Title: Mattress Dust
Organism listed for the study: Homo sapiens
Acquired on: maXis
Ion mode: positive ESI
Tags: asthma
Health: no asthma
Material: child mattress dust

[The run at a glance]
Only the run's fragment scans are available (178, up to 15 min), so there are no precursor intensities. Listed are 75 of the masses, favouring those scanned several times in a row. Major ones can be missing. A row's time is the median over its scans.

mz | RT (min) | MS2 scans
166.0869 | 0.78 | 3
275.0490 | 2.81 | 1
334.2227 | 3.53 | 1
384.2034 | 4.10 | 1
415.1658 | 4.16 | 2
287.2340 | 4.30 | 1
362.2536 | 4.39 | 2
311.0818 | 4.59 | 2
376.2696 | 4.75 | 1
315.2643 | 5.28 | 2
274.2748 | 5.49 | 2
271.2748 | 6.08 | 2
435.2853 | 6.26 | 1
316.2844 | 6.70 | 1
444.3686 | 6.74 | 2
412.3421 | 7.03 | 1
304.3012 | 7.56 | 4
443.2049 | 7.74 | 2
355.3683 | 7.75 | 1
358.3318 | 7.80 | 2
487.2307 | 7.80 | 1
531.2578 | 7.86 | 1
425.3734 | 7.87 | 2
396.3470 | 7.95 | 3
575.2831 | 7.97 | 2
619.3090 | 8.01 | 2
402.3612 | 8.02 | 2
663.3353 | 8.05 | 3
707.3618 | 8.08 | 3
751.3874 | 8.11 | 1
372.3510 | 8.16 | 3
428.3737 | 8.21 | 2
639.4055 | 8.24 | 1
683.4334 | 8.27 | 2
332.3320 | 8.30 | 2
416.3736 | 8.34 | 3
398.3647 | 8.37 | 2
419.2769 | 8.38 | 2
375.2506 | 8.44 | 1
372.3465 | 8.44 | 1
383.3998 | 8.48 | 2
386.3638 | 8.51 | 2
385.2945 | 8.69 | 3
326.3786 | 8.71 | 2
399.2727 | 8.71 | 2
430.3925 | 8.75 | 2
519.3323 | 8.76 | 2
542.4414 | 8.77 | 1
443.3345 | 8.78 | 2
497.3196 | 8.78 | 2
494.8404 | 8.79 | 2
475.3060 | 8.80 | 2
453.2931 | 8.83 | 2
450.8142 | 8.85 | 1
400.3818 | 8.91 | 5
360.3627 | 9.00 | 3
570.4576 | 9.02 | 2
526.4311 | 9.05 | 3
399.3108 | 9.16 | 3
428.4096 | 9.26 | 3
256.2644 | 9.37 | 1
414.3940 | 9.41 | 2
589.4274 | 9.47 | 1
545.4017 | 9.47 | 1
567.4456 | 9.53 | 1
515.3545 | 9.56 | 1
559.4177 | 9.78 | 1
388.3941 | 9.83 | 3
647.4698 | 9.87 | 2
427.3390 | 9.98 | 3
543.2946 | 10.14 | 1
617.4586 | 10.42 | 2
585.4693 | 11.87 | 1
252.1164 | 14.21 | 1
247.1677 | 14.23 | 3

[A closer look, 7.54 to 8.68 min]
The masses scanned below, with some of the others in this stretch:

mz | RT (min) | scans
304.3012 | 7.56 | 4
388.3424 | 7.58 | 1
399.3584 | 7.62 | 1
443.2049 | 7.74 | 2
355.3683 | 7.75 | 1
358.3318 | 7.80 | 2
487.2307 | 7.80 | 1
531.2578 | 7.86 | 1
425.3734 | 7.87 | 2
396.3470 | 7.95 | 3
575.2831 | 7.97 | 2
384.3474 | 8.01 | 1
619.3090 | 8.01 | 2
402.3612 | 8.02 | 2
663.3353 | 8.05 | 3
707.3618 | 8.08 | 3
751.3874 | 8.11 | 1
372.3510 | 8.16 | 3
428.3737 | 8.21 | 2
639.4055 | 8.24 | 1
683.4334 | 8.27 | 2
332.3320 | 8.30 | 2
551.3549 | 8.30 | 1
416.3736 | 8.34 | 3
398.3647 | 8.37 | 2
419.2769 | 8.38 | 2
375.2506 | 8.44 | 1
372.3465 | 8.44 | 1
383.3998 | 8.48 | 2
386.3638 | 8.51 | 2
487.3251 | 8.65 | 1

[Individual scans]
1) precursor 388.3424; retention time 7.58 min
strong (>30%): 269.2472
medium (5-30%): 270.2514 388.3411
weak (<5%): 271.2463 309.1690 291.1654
C22H46NO4+; most likely C22H46NO4 as [M]+. No structure assigned. Confidence 0.73.
Fragment ions:
- 269.2472 C17H33O2+
- 388.3411 C22H46NO4+ (precursor)
Chance of each structure for C22H46NO4 [M]+:
- CCCCCCCCCCCCCCC(=O)OCC[N+](C)(CCO)CCO (in silico): 0.14
- CCCCCCCCCCCCCC(=O)OCCC[N+](C)(CCO)CCO (in silico): 0.03
- something else: 0.83

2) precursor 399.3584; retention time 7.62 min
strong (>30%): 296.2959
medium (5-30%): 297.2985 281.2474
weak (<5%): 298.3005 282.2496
Likely pendecamaine, CCCCCCCCCCCCCCCC(=O)NCCC[N+](C)(C)CC(=O)[O-] or a close isomer (C23H46N2O3, [M+H]+). Confidence 0.80. Class: Carboxylic acids and derivatives.
Fragment ions:
- 281.2474 C18H33O2+
- 296.2959 C19H38NO+

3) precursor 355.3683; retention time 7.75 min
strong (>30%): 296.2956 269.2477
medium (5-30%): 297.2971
[M]+ of C22H47N2O; a weak lead is 3-(hexadecanoylamino)propyl-trimethylazanium, CCCCCCCCCCCCCCCC(=O)NCCC[N+](C)(C)C or something close to it. Confidence 0.51. Class: Fatty Acyls.
Fragment ions:
- 296.2956 C19H38NO+ (C3H9N lost)

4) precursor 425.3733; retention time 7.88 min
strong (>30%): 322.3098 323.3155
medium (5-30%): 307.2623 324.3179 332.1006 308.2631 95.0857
[M+H]+ of C25H48N2O3; a weak lead is CCCCCCCCC=CCCCCCCCC(=O)NCCC[N+](C)(C)CC(=O)[O-] or something close to it. Confidence 0.67.
Fragment ions:
- 95.0857 C7H11+
- 307.2623 C20H35O2+
- 322.3098 C21H40NO+

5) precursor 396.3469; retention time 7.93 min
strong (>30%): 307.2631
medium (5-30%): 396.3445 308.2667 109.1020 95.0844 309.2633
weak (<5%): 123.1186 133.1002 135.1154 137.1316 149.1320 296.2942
Ion formula probably C24H46NO3+. Confidence 0.63.
Fragment ions:
- 95.0844 C7H11+
- 109.1020 C8H13+
- 123.1186 C9H15+
- 133.1002 C10H13+
- 135.1154 C10H15+
- 137.1316 C10H17+
- 149.1320 C11H17+
- 296.2942 C19H38NO+
- 307.2631 C20H35O2+ (C4H11NO lost)
- 396.3445 C24H46NO3+ (precursor)
Chance of each structure for C24H46NO3 [M]+:
- CCCCCC=CCC=CCCCCCCCC(=O)OCC[N+](C)(C)CCO (in silico): 0.16
- something else: 0.84

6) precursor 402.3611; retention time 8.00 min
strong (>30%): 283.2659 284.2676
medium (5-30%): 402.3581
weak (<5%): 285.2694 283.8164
Ion formula probably C23H48NO4+. Confidence 0.63.
Fragment ions:
- 283.2659 C18H35O2+
- 402.3581 C23H48NO4+ (precursor)
Chance of each structure for C23H48NO4 [M]+:
- 2-hexadecanoyloxyethyl-bis(2-hydroxyethyl)-methylazanium, CCCCCCCCCCCCCCCC(=O)OCC[N+](C)(CCO)CCO: 0.47
- something else: 0.53

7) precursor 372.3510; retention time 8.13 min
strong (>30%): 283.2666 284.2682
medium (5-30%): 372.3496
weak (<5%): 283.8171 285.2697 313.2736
Ion formula C22H46NO3+; adduct and structure open. Some main peaks are unassigned, so the spectrum may be mixed.

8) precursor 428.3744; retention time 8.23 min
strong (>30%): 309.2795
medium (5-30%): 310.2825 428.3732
[M]+ of C25H50NO4; a weak lead is CCCCCCCCC=CCCCCCCCC(=O)OCC[N+](C)(CCO)CCO or something close to it. Confidence 0.59.
Fragment ions:
- 309.2795 C20H37O2+
- 428.3732 C25H50NO4+ (precursor)

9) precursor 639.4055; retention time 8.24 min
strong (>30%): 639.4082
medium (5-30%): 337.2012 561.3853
Likely Nonoxynol-9, CCCCCCCCCc1ccc(OCCOCCOCCOCCOCCOCCOCCOCCOCCO)cc1 or a close isomer (C33H60O10, [M+Na]+). This scan alone may not settle the call. Confidence 0.76.
Chance of each structure for C33H60O10 [M+Na]+:
- Nonoxynol-9, CCCCCCCCCc1ccc(OCCOCCOCCOCCOCCOCCOCCOCCOCCO)cc1: 0.35
- CCCCCCCCCc1ccccc1OCCOCCOCCOCCOCCOCCOCCOCCOCCO: 0.05
- something else: 0.60

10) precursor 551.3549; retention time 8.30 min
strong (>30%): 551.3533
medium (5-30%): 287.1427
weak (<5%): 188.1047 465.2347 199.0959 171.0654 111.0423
C29H52NaO8+; most likely C29H52O8 as [M+Na]+. No structure assigned. This scan alone may not settle the call. Confidence 0.74.
Fragment ions:
- 171.0654 C8H11O4+
- 551.3533 C29H52NaO8+ (precursor)
Chance of each structure for C29H52O8 [M+Na]+:
- CCCCCCC(C)(C)c1ccc(OCCOCCOCCOCCOCCOCCOCCO)cc1: 0.33
- something else: 0.67

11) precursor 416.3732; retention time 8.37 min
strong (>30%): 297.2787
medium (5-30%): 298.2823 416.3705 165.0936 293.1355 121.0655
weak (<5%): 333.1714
Ion formula probably C24H50NO4+. Confidence 0.75.
Fragment ions:
- 121.0655 C8H9O+
- 297.2787 C19H37O2+
- 416.3705 C24H50NO4+ (precursor)
Chance of each structure for C24H50NO4 [M]+:
- CCCCCCCCCCCCCCCCC(=O)OCC[N+](C)(CCO)CCO (in silico): 0.11
- something else: 0.89

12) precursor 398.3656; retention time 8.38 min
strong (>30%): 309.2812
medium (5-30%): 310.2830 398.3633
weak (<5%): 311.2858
[M]+ of C24H48NO3; a weak lead is CCCCCCCCC=CCCCCCCCC(=O)OCC[N+](C)(C)CCO or something close to it. Confidence 0.58. Class: Fatty Acyls.
Fragment ions:
- 309.2812 C20H37O2+ (C4H11NO lost)
- 398.3633 C24H48NO3+ (precursor)

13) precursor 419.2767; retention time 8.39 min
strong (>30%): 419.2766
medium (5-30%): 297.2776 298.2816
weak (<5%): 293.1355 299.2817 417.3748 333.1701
Ion formula probably C23H40NaO5+. This ion alone may not settle the call. Confidence 0.72.
Fragment ions:
- 293.1355 C14H22NaO5+
- 297.2776 C19H37O2+
- 333.1701 C17H26NaO5+ (C6H14 lost)
- 419.2766 C23H40NaO5+ (precursor)

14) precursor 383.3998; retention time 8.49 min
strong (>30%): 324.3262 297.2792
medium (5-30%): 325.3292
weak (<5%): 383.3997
[M]+ of C24H51N2O; a weak lead is trimethyl-[3-(octadecanoylamino)propyl]azanium, CCCCCCCCCCCCCCCCCC(=O)NCCC[N+](C)(C)C or something close to it. Confidence 0.51.
Fragment ions:
- 324.3262 C21H42NO+ (C3H9N lost)
- 383.3997 C24H51N2O+ (precursor)
Chance of each structure for C24H51N2O [M]+:
- trimethyl-[3-(octadecanoylamino)propyl]azanium, CCCCCCCCCCCCCCCCCC(=O)NCCC[N+](C)(C)C: 0.42
- trimethyl-[2-[methyl(octadecanoyl)amino]ethyl]azanium, CCCCCCCCCCCCCCCCCC(=O)N(C)CC[N+](C)(C)C: 0.04
- something else: 0.54

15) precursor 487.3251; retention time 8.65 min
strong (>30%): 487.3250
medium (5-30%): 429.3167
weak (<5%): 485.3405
Ion formula probably C24H48NaO8+. Confidence 0.78.

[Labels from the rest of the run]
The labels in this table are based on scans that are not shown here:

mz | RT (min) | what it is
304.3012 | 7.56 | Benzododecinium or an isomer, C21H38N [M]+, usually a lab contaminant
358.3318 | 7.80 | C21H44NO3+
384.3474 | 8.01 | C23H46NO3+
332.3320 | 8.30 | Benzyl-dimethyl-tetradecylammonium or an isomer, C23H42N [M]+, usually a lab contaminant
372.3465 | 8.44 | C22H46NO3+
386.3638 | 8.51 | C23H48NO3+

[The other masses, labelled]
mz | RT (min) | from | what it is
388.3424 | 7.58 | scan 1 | probably C22H46NO4 [M]+
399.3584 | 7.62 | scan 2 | likely pendecamaine or an isomer, C23H46N2O3 [M+H]+, usually a lab contaminant
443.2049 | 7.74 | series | probably an ethoxylated polymer, one of a series 44.026 Da apart in neutral mass
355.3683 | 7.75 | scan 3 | tentatively 3-(hexadecanoylamino)propyl-trimethylazanium or an isomer, C22H47N2O [M]+, usually a lab contaminant
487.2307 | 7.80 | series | probably an ethoxylated polymer, one of a series 44.026 Da apart in neutral mass
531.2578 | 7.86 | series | probably an ethoxylated polymer, one of a series 44.026 Da apart in neutral mass
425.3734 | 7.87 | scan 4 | tentatively CCCCCCCCC=CCCCCCCCC(=O)NCCC[N+](C)(C)CC(=O)[O-] or an isomer, C25H48N2O3 [M+H]+, usually a lab contaminant
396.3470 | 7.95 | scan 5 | tentatively C24H46NO3+
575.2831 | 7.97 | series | probably an ethoxylated polymer, one of a series 44.026 Da apart in neutral mass
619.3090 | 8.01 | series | probably an ethoxylated polymer, one of a series 44.026 Da apart in neutral mass
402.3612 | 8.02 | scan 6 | tentatively C23H48NO4+
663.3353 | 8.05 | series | probably an ethoxylated polymer, one of a series 44.026 Da apart in neutral mass
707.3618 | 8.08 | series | probably an ethoxylated polymer, one of a series 44.026 Da apart in neutral mass
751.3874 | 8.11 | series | probably an ethoxylated polymer, one of a series 44.026 Da apart in neutral mass
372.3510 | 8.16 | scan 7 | probably C22H46NO3+ (the spectrum may be mixed)
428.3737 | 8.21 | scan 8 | tentatively CCCCCCCCC=CCCCCCCCC(=O)OCC[N+](C)(CCO)CCO or an isomer, C25H50NO4 [M]+, usually a lab contaminant
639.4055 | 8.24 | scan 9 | likely Nonoxynol-9 or an isomer, C33H60O10 [M+Na]+, usually a lab contaminant
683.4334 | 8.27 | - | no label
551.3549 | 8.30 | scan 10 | probably C29H52O8 [M+Na]+
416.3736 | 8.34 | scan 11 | tentatively C24H50NO4+
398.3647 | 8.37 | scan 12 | tentatively CCCCCCCCC=CCCCCCCCC(=O)OCC[N+](C)(C)CCO or an isomer, C24H48NO3 [M]+, usually a lab contaminant
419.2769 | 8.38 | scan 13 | tentatively C23H40NaO5+
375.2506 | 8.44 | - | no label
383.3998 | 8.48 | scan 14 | tentatively trimethyl-[3-(octadecanoylamino)propyl]azanium or an isomer, C24H51N2O [M]+
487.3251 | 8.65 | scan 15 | tentatively C24H48NaO8+